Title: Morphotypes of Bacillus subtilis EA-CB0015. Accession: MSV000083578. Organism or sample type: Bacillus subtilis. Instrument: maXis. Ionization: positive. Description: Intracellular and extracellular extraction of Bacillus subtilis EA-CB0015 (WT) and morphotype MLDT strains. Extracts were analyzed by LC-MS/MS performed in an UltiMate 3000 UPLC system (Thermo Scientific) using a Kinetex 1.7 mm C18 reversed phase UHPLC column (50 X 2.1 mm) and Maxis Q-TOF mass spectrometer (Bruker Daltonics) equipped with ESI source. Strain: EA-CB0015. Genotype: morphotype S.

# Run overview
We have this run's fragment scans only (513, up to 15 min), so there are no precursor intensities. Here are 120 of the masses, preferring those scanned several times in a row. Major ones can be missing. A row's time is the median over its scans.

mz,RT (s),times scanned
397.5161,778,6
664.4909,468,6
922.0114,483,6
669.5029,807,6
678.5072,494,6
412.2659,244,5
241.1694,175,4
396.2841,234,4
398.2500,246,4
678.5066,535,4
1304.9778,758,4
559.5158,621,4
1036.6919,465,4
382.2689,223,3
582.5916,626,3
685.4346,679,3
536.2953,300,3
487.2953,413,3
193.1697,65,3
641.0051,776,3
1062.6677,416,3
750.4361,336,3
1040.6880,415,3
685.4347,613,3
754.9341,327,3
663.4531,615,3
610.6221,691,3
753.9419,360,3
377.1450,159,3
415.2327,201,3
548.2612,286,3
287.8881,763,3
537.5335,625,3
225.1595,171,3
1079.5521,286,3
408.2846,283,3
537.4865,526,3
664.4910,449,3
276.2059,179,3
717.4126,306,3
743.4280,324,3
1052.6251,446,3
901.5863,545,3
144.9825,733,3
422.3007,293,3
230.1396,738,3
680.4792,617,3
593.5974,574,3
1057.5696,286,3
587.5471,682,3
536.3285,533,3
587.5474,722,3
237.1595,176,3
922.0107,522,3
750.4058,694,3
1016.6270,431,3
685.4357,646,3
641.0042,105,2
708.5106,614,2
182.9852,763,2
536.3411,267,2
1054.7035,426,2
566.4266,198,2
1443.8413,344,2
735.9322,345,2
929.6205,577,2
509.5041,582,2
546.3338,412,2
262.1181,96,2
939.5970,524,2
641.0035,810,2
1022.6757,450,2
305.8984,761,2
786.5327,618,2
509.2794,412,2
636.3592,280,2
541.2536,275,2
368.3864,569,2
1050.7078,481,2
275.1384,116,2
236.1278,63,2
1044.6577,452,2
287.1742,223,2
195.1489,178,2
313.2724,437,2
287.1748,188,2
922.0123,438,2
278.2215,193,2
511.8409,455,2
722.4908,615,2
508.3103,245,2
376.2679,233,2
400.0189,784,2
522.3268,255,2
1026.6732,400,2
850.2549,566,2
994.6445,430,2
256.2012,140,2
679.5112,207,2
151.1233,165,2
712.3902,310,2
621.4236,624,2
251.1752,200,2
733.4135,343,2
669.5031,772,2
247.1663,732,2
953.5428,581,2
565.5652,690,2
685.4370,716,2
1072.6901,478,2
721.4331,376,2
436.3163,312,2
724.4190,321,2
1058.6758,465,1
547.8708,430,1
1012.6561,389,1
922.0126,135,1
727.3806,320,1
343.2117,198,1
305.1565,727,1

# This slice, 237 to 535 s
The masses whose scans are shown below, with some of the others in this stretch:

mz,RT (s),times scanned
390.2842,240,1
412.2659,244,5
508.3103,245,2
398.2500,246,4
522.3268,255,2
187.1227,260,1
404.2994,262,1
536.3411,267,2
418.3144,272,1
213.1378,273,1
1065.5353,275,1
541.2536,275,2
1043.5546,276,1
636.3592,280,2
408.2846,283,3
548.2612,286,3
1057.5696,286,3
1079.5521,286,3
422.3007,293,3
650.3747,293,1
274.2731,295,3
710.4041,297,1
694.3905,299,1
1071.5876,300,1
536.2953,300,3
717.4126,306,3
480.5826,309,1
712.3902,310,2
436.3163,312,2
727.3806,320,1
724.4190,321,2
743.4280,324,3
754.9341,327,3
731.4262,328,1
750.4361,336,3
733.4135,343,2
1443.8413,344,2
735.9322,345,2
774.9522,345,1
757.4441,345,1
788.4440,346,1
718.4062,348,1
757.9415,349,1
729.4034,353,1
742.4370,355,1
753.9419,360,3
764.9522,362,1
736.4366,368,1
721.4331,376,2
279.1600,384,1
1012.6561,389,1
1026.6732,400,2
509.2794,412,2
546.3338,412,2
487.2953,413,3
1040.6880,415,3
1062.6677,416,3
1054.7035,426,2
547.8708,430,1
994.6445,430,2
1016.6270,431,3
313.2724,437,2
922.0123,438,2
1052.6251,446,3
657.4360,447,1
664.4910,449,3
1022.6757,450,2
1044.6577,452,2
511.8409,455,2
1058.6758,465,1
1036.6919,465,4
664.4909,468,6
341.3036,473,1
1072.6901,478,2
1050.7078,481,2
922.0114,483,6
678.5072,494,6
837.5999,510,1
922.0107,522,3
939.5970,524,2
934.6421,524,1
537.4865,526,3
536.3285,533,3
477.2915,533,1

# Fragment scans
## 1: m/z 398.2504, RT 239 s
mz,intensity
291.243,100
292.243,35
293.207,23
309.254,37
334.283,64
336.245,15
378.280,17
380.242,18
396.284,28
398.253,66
Composition C19H37NNaO6+; not identified further. This ion alone may not settle the call.

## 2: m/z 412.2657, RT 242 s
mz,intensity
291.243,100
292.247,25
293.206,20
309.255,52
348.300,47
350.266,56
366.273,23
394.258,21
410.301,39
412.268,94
Composition C20H39NNaO6+; not identified further. This ion alone may not settle the call.

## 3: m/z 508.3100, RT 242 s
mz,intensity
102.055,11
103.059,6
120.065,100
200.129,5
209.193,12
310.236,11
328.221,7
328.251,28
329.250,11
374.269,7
Best ion formula, uncertain: C24H46NO10+. A better scan would help confirm this. Estimated probability 0.80.
Peaks: m/z 102.055 C4H8NO2+ | m/z 120.065 C4H10NO3+ | m/z 200.129 C10H18NO3+ | m/z 310.236 C18H32NO3+ | m/z 328.251 C18H34NO4+ | m/z 329.250 C22H33O2+ | m/z 374.269 C23H36NO3+
Ranked candidates for C24H45NO10 [M+H]+: Broussonetine A, O=C(CCCO)CCCCCCCCCC1NC(CO)C(O)C1OC1OC(CO)C(O)C(O)C1O: 10% | Broussonetine B, O=C(CCCCO)CCCCCCCCC1NC(CO)C(O)C1OC1OC(CO)C(O)C(O)C1O: 9% | O=C(O)CC(CCCCCCCCCC1CCC(O)C(CO)N1)OC1OC(CO)C(O)C(O)C1O: 3% | not listed: 78%

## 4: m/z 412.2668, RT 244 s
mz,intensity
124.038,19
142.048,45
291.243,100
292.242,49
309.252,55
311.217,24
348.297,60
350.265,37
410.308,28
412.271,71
C20H39NNaO6+; most likely C20H39NO6 as [M+Na]+. No structure assigned. This ion alone may not settle the call. Estimated probability 0.77.
Peaks: m/z 124.038 C4H7NNaO2+ | m/z 142.048 C4H9NNaO3+ | m/z 350.265 C19H37NNaO3+ | m/z 412.271 C20H39NNaO6+ precursor

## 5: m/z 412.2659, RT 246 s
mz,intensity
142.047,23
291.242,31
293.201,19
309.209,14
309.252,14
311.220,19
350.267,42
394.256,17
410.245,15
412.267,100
C20H39NNaO6+; most likely C20H39NO6 as [M+Na]+. No structure assigned. This ion alone may not settle the call. Estimated probability 0.74.
Peaks: m/z 142.047 C4H9NNaO3+ | m/z 309.209 C18H29O4+ | m/z 350.267 C19H37NNaO3+ | m/z 394.256 C20H37NNaO5+ | m/z 412.267 C20H39NNaO6+ precursor

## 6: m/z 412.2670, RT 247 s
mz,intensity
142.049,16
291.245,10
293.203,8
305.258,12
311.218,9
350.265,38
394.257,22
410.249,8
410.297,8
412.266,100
Best ion formula, uncertain: C20H39NNaO6+. This ion alone may not settle the call. Estimated probability 0.79.
Peaks: m/z 142.049 C4H9NNaO3+ | m/z 311.218 C16H32NaO4+ | m/z 350.265 C19H37NNaO3+ | m/z 394.257 C20H37NNaO5+ | m/z 412.266 C20H39NNaO6+ precursor

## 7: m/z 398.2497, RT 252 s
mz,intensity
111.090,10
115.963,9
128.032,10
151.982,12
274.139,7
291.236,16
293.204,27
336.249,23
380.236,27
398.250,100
Composition C19H37NNaO6+; not identified further. This ion alone may not settle the call.

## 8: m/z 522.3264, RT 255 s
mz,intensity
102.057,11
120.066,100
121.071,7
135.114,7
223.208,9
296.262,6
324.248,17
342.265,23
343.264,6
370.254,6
C25H48NO10+; most likely C25H47NO10 as [M+H]+. No structure assigned. Estimated probability 0.79.
Peaks: m/z 120.066 C4H10NO3+ | m/z 223.208 C15H27O+ | m/z 296.262 C18H34NO2+ | m/z 342.265 C19H36NO4+ | m/z 343.264 C23H35O2+

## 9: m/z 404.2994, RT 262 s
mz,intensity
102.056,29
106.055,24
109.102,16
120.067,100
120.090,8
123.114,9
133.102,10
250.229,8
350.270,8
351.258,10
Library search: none. Formula candidates: C21H42NO6+, score 0.39. Fragments with one fitting formula: 133.102 C10H13+, 109.102 C8H13+, 102.056 C4H8NO2+.

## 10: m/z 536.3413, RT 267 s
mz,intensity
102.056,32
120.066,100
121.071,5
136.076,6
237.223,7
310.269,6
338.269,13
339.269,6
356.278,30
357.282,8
C26H50NO10+; most likely C26H49NO10 as [M+H]+. No structure assigned. Estimated probability 0.82.
Peaks: m/z 102.056 C4H8NO2+ | m/z 120.066 C4H10NO3+ | m/z 136.076 C8H10NO+ | m/z 237.223 C16H29O+ | m/z 338.269 C20H36NO3+ | m/z 356.278 C20H38NO4+

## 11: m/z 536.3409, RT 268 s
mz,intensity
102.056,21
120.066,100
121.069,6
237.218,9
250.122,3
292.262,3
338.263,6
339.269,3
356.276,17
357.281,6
C26H50NO10+; most likely C26H49NO10 as [M+H]+. No structure assigned. Estimated probability 0.74.
Peaks: m/z 102.056 C4H8NO2+ | m/z 120.066 C4H10NO3+

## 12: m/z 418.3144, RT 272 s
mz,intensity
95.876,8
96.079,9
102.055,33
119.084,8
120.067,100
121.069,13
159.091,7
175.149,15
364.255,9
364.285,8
C22H44NO6+; most likely C22H43NO6 as [M+H]+. No structure assigned. Estimated probability 0.78. Class: Carboxylic acids and derivatives.
Peaks: m/z 102.055 C4H8NO2+ | m/z 120.067 C4H10NO3+ | m/z 175.149 C13H19+ | m/z 364.285 C22H38NO3+
Ranked candidates for C22H43NO6 [M+H]+: 2-(9,10-dihydroxyoctadecanoylamino)-3-hydroxybutanoic acid, CCCCCCCCC(O)C(O)CCCCCCCC(=O)NC(C(=O)O)C(C)O: 48% | not listed: 52%

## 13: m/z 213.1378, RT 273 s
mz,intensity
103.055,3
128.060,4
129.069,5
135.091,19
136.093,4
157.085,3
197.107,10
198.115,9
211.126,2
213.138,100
C14H17N2+; most likely C14H16N2 as [M+H]+. No structure assigned. A better scan would help confirm this. Estimated probability 0.88.
Peaks: m/z 103.055 C8H7+ | m/z 129.069 C10H9+ | m/z 135.091 C8H11N2+ | m/z 197.107 C13H13N2+ | m/z 213.138 C14H17N2+ precursor

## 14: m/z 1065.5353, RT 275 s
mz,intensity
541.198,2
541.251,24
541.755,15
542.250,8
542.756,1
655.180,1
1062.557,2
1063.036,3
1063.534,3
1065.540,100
Best ion formula, uncertain: C48H74N12NaO14+. This ion alone may not settle the call.

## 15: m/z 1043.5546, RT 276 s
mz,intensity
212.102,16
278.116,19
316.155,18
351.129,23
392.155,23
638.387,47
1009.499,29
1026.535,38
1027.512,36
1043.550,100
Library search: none. Formula: undetermined. Losses from the precursor: NH3 to 1026.535.

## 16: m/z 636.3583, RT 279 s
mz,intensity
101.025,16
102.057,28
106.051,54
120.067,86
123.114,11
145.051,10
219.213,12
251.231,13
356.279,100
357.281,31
C30H54NO13+; most likely C30H53NO13 as [M+H]+. No structure assigned. A better scan would help confirm this. Estimated probability 0.79.
Peaks: m/z 106.051 C3H8NO3+ | m/z 120.067 C4H10NO3+ | m/z 145.051 C6H9O4+ | m/z 356.279 C20H38NO4+

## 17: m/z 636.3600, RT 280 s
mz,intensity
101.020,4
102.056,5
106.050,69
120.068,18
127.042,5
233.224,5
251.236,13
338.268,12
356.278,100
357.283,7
Best ion formula, uncertain: C30H54NO13+. Estimated probability 0.61.
Peaks: m/z 102.056 C4H8NO2+ | m/z 106.050 C3H8NO3+ | m/z 251.236 C17H31O+ | m/z 338.268 C20H36NO3+ | m/z 356.278 C20H38NO4+

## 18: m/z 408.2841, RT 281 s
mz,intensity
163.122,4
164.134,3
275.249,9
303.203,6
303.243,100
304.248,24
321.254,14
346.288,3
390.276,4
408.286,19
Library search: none. Formula candidates: C22H38N3O4+, score 0.86. If right, neutral C22H37N3O4, [M+H]+. Under C22H38N3O4+: assigned product ions: 390.276 C22H36N3O3+, 321.254 C19H33N2O2+, 303.243 C19H31N2O+, 275.249 C18H31N2+.

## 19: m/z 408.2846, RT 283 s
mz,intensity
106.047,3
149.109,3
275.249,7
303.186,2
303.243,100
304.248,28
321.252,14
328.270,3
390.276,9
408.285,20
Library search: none. Formula candidates: C22H38N3O4+, score 0.82. If right, neutral C22H37N3O4, [M+H]+. Under C22H38N3O4+: assigned ions: 390.276 C22H36N3O3+, 321.252 C19H33N2O2+, 303.243 C19H31N2O+, 275.249 C18H31N2+.

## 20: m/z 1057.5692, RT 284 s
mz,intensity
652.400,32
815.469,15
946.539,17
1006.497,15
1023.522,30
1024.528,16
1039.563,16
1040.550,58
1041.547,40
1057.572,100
C49H77N12O14+; most likely C49H76N12O14 as [M+H]+. No structure assigned. Estimated probability 0.75.
Peaks: m/z 1023.522 C48H71N12O13+ | m/z 1039.563 C49H75N12O13+ | m/z 1040.550 C49H74N11O14+ | m/z 1041.547 C48H73N12O14+ | m/z 1057.572 C49H77N12O14+ precursor

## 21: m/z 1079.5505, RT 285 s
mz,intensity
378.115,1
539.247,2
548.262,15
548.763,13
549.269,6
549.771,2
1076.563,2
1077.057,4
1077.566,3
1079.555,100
Elutes with scan 20, and the two masses fit one molecule, C49H76N12O14, as [M+H]+ there and [M+Na]+ here. So this ion is probably C49H76N12NaO14+.

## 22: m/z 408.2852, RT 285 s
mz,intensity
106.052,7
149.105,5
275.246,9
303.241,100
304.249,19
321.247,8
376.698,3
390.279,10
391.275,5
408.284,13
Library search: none. Formula candidates: C22H38N3O4+, score 0.56. If right, neutral C22H37N3O4, [M+H]+. Under C22H38N3O4+: assigned product ions: 390.279 C22H36N3O3+, 304.249 C16H34NO4+.

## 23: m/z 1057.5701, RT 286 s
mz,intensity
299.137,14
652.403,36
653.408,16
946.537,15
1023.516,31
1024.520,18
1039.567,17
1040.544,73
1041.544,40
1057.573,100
C49H77N12O14+; most likely C49H76N12O14 as [M+H]+. No structure assigned. Estimated probability 0.74.
Peaks: m/z 1039.567 C49H75N12O13+ | m/z 1040.544 C49H74N11O14+ | m/z 1041.544 C48H73N12O14+ | m/z 1057.573 C49H77N12O14+ precursor

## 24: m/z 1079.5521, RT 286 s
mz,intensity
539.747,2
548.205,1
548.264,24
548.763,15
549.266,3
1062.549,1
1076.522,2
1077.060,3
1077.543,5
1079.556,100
Comes out with scan 20, and together they fit one molecule, C49H76N12O14, as [M+H]+ there and [M+Na]+ here. That would make the ion C49H76N12NaO14+.

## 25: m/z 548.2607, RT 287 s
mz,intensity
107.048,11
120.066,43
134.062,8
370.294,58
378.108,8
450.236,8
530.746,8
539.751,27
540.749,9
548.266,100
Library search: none. Formula: undetermined. Fragments with one fitting formula: 120.066 C4H10NO3+.

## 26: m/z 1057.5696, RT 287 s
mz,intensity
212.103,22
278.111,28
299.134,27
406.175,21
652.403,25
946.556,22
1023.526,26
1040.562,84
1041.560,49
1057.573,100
Best ion formula, uncertain: C49H77N12O14+. Estimated probability 0.58.
Peaks: m/z 1023.526 C48H71N12O13+ | m/z 1057.573 C49H77N12O14+ precursor
Ranked candidates for C49H76N12O14 [M+H]+: C-15 iturin A, CCC(C)CCCCCCCCC1CC(=O)NC(CC(N)=O)C(=O)NC(Cc2ccc(O)cc2)C(=O)NC(CC(N)=O)C(=O)NC(CCC(N)=O)C(=O)N2CCCC2C(=O)NC(CC(N)=O)C(=O)NC(CO)C(=O)N1: 18% | Iturin A-4, CC(C)CCCCCCCCCC1CC(O)=NC(CC(N)=O)C(O)=NC(Cc2ccc(O)cc2)C(O)=NC(CC(N)=O)C(O)=NC(CCC(N)=O)C(=O)N2CCCC2C(O)=NC(CC(N)=O)C(O)=NC(CO)C(O)=N1: 6% | CCCCCCCCCCCCC1CC(=O)NC(CC(N)=O)C(=O)NC(Cc2ccc(O)cc2)C(=O)NC(CC(N)=O)C(=O)NC(CCC(N)=O)C(=O)N2CCCC2C(=O)NC(CC(N)=O)C(=O)NC(CO)C(=O)N1: 4% | Maribasin B, CCC(C)CCCCCCCCC1CC(=O)NC(CC(N)=O)C(=O)NC(Cc2ccc(O)cc2)C(=O)NC(CC(N)=O)C(=O)NC(CO)C(=O)NC(CC(N)=O)C(=O)NC(CCC(N)=O)C(=O)N2CCCC2C(=O)N1: 3% | not listed: 69%

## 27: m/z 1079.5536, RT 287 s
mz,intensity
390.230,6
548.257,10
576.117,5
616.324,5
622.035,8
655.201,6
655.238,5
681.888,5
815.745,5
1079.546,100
Appears at about the same time as scan 20, and together they fit one molecule, C49H76N12O14, as [M+H]+ there and [M+Na]+ here. That would make the ion C49H76N12NaO14+.

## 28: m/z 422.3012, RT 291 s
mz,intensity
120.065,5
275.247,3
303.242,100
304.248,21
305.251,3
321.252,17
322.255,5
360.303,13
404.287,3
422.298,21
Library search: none. Formula candidates: C23H40N3O4+, score 0.74. If right, neutral C23H39N3O4, [M+H]+. Under C23H40N3O4+: peaks explained: 360.303 C22H38N3O+, 321.252 C19H33N2O2+, 303.242 C19H31N2O+, 120.065 C4H10NO3+.

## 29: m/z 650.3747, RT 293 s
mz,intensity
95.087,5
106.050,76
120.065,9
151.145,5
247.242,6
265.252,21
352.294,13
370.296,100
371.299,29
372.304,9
Best ion formula, uncertain: C31H56NO13+. Estimated probability 0.65.
Peaks: m/z 95.087 C7H11+ | m/z 106.050 C3H8NO3+ | m/z 120.065 C4H10NO3+ | m/z 247.242 C18H31+ | m/z 265.252 C18H33O+ | m/z 370.296 C21H40NO4+

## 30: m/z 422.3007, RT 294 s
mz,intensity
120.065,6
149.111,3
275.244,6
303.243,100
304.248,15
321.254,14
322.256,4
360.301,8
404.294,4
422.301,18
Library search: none. Formula candidates: C23H40N3O4+, score 0.86. If right, neutral C23H39N3O4, [M+H]+. Under C23H40N3O4+: fragment formulas: 360.301 C22H38N3O+, 321.254 C19H33N2O2+, 303.243 C19H31N2O+, 120.065 C4H10NO3+.

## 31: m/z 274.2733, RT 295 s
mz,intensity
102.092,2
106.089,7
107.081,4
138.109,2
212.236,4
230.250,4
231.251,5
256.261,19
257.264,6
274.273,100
Best ion formula, uncertain: C16H36NO2+. A better scan would help confirm this.

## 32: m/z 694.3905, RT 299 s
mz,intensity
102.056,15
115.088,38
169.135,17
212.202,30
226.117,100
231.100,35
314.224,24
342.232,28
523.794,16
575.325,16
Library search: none. Formula: undetermined. Fragments with one fitting formula: 169.135 C9H17N2O+, 115.088 C5H11N2O+, 102.056 C4H8NO2+.

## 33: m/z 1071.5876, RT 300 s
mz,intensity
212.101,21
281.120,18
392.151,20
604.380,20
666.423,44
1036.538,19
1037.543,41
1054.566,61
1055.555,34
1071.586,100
Tentatively Iturin A6, CC(C)CCCCCCCCCCC1CC(O)=NC(CC(N)=O)C(O)=NC(Cc2ccc(O)cc2)C(O)=NC(CC(N)=O)C(O)=NC(CCC(N)=O)C(=O)N2CCCC2C(O)=NC(CC(N)=O)C(O)=NC(CO)C(O)=N1 or a related isomer (C50H78N12O14, [M+H]+). Estimated probability 0.58.
Peaks: m/z 1037.543 C49H73N12O13+ | m/z 1054.566 C50H76N11O14+ | m/z 1055.555 C49H75N12O14+ | m/z 1071.586 C50H79N12O14+ precursor
Ranked candidates for C50H78N12O14 [M+H]+: Iturin A6, CC(C)CCCCCCCCCCC1CC(O)=NC(CC(N)=O)C(O)=NC(Cc2ccc(O)cc2)C(O)=NC(CC(N)=O)C(O)=NC(CCC(N)=O)C(=O)N2CCCC2C(O)=NC(CC(N)=O)C(O)=NC(CO)C(O)=N1: 32% | Iturin A-7, CCCCCCCCCCCCCC1CC(O)=NC(CC(N)=O)C(O)=NC(Cc2ccc(O)cc2)C(O)=NC(CC(N)=O)C(O)=NC(CCC(N)=O)C(=O)N2CCCC2C(O)=NC(CC(N)=O)C(O)=NC(CO)C(O)=N1: 8% | CC(C)CCCCCCCCCCC1CC(O)=NC(CC(N)=O)C(O)=NC(Cc2ccc(O)cc2)C(O)=NC(CC(N)=O)C(O)=NC(CCC(N)=O)C(=O)N2CCCC2C(O)=NC(CO)C(O)=NC(CC(N)=O)C(O)=N1: 3% | not listed: 57%

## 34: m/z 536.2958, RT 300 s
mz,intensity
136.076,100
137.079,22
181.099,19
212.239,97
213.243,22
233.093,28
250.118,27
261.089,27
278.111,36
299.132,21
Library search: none. Formula: undetermined.

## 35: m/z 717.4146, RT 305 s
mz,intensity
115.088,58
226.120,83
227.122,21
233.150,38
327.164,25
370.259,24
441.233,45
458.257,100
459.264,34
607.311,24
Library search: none. Formula: undetermined. Fragments with one fitting formula: 115.088 C5H11N2O+.

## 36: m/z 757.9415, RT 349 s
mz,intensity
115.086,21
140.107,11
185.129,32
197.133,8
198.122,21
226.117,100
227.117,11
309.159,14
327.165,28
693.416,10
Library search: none. Formula: undetermined. Fragments with one fitting formula: 115.086 C5H11N2O+.

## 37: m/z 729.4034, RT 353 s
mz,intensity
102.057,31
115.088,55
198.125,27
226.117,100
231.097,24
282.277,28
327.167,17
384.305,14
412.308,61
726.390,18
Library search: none. Formula: undetermined. Fragments with one fitting formula: 115.088 C5H11N2O+.

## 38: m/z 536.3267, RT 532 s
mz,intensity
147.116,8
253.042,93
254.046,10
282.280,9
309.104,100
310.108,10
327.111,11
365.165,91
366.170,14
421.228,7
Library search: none. Formula candidates: C26H52NO6P2+, score 0.12.

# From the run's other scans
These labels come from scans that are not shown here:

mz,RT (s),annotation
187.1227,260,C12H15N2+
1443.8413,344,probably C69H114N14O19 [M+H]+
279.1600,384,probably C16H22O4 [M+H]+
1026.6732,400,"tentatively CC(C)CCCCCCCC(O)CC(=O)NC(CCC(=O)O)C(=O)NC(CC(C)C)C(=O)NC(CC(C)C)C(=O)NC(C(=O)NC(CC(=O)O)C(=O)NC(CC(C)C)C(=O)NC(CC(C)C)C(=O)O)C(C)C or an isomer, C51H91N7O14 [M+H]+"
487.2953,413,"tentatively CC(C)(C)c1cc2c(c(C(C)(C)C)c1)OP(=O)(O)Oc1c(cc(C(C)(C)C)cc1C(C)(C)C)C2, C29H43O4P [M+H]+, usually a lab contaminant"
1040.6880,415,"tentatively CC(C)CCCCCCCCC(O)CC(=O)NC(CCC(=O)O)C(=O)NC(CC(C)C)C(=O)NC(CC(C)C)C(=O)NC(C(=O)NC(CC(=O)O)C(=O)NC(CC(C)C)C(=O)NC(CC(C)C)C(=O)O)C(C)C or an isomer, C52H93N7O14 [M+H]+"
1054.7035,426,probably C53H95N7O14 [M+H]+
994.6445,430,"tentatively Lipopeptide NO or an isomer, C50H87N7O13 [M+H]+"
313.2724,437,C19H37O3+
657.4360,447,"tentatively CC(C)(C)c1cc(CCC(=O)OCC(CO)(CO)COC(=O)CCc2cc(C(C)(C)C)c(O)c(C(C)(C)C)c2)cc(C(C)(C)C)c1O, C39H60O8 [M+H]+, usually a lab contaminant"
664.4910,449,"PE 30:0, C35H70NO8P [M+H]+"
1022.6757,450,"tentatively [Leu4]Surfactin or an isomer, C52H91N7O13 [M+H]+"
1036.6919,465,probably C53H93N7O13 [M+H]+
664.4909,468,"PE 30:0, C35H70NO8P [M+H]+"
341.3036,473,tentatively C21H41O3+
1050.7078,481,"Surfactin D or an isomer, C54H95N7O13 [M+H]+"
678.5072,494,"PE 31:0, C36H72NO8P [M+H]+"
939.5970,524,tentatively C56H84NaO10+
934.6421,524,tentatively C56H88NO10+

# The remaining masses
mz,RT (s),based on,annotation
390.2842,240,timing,probably [M+H]+ of the molecule that gives 412.2659 (C20H39NO6)
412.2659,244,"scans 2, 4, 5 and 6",probably C20H39NO6 [M+Na]+
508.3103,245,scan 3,tentatively C24H46NO10+
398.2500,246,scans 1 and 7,probably C19H37NNaO6+
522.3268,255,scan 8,probably C25H47NO10 [M+H]+
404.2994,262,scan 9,unlabelled
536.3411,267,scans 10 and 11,probably C26H49NO10 [M+H]+
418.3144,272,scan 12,probably C22H43NO6 [M+H]+
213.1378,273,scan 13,probably C14H16N2 [M+H]+
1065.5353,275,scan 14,tentatively C48H74N12NaO14+
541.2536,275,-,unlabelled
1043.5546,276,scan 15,unlabelled
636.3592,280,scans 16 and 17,probably C30H53NO13 [M+H]+
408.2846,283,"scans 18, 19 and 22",unlabelled
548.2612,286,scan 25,unlabelled
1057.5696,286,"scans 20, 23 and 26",probably C49H76N12O14 [M+H]+
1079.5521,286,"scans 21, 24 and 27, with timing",probably [M+Na]+ of the molecule that gives 1057.5696 (C49H76N12O14)
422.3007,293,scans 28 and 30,unlabelled
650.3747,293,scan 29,tentatively C31H56NO13+
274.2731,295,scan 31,tentatively C16H36NO2+
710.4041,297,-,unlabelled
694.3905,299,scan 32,unlabelled
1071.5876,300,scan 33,"tentatively Iturin A6 or an isomer, C50H78N12O14 [M+H]+"
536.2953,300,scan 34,unlabelled
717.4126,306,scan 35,unlabelled
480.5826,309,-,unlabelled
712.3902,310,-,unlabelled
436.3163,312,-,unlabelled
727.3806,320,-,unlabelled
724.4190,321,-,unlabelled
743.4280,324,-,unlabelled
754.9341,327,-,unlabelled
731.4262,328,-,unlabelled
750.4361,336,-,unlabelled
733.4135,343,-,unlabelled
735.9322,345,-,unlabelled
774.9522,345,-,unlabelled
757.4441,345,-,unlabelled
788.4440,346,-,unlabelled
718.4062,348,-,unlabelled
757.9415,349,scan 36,unlabelled
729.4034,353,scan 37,unlabelled
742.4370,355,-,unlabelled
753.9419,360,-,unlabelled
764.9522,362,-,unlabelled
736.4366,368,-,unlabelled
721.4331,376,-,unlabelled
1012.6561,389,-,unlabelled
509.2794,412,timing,"probably [M+Na]+ of the molecule that gives 487.2953 (C29H43O4P), usually a lab contaminant"
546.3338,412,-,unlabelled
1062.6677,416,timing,probably [M+Na]+ of the molecule that gives 1040.6880 (C52H93N7O14)
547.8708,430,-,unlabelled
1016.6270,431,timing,probably [M+Na]+ of the molecule that gives 994.6445 (tentatively Lipopeptide NO or an isomer)
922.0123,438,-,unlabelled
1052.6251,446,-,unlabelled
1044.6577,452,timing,probably [M+Na]+ of the molecule that gives 1022.6757 (tentatively [Leu4]Surfactin or an isomer)
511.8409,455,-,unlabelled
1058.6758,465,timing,probably [M+Na]+ of the molecule that gives 1036.6919 (C53H93N7O13)
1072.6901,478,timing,probably [M+Na]+ of the molecule that gives 1050.7078 (Surfactin D or an isomer)
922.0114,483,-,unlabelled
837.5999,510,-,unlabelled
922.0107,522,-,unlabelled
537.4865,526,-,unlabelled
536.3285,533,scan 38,unlabelled
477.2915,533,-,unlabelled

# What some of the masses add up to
- At 244 s, 2 masses probably come from one molecule, C20H39NO6: 412.2659 [M+Na]+ and 390.2842 [M+H]+.
- At 286 s, 2 masses probably come from one molecule, C49H76N12O14: 1057.5696 [M+H]+ and 1079.5521 [M+Na]+.
- At 413 s, 2 masses probably come from one molecule, tentatively CC(C)(C)c1cc2c(c(C(C)(C)C)c1)OP(=O)(O)Oc1c(cc(C(C)(C)C)cc1C(C)(C)C)C2 (C29H43O4P), usually a lab contaminant: 487.2953 [M+H]+ and 509.2794 [M+Na]+.
- At 415 s, 2 masses probably come from one molecule, tentatively CC(C)CCCCCCCCC(O)CC(=O)NC(CCC(=O)O)C(=O)NC(CC(C)C)C(=O)NC(CC(C)C)C(=O)NC(C(=O)NC(CC(=O)O)C(=O)NC(CC(C)C)C(=O)NC(CC(C)C)C(=O)O)C(C)C or an isomer (C52H93N7O14): 1040.6880 [M+H]+ and 1062.6677 [M+Na]+.
- At 430 s, 2 masses probably come from one molecule, tentatively Lipopeptide NO or an isomer (C50H87N7O13): 994.6445 [M+H]+ and 1016.6270 [M+Na]+.
- At 450 s, 2 masses probably come from one molecule, tentatively [Leu4]Surfactin or an isomer (C52H91N7O13): 1022.6757 [M+H]+ and 1044.6577 [M+Na]+.
- At 465 s, 2 masses probably come from one molecule, C53H93N7O13: 1036.6919 [M+H]+ and 1058.6758 [M+Na]+.
- At 481 s, 2 masses probably come from one molecule, Surfactin D or an isomer (C54H95N7O13): 1050.7078 [M+H]+ and 1072.6901 [M+Na]+.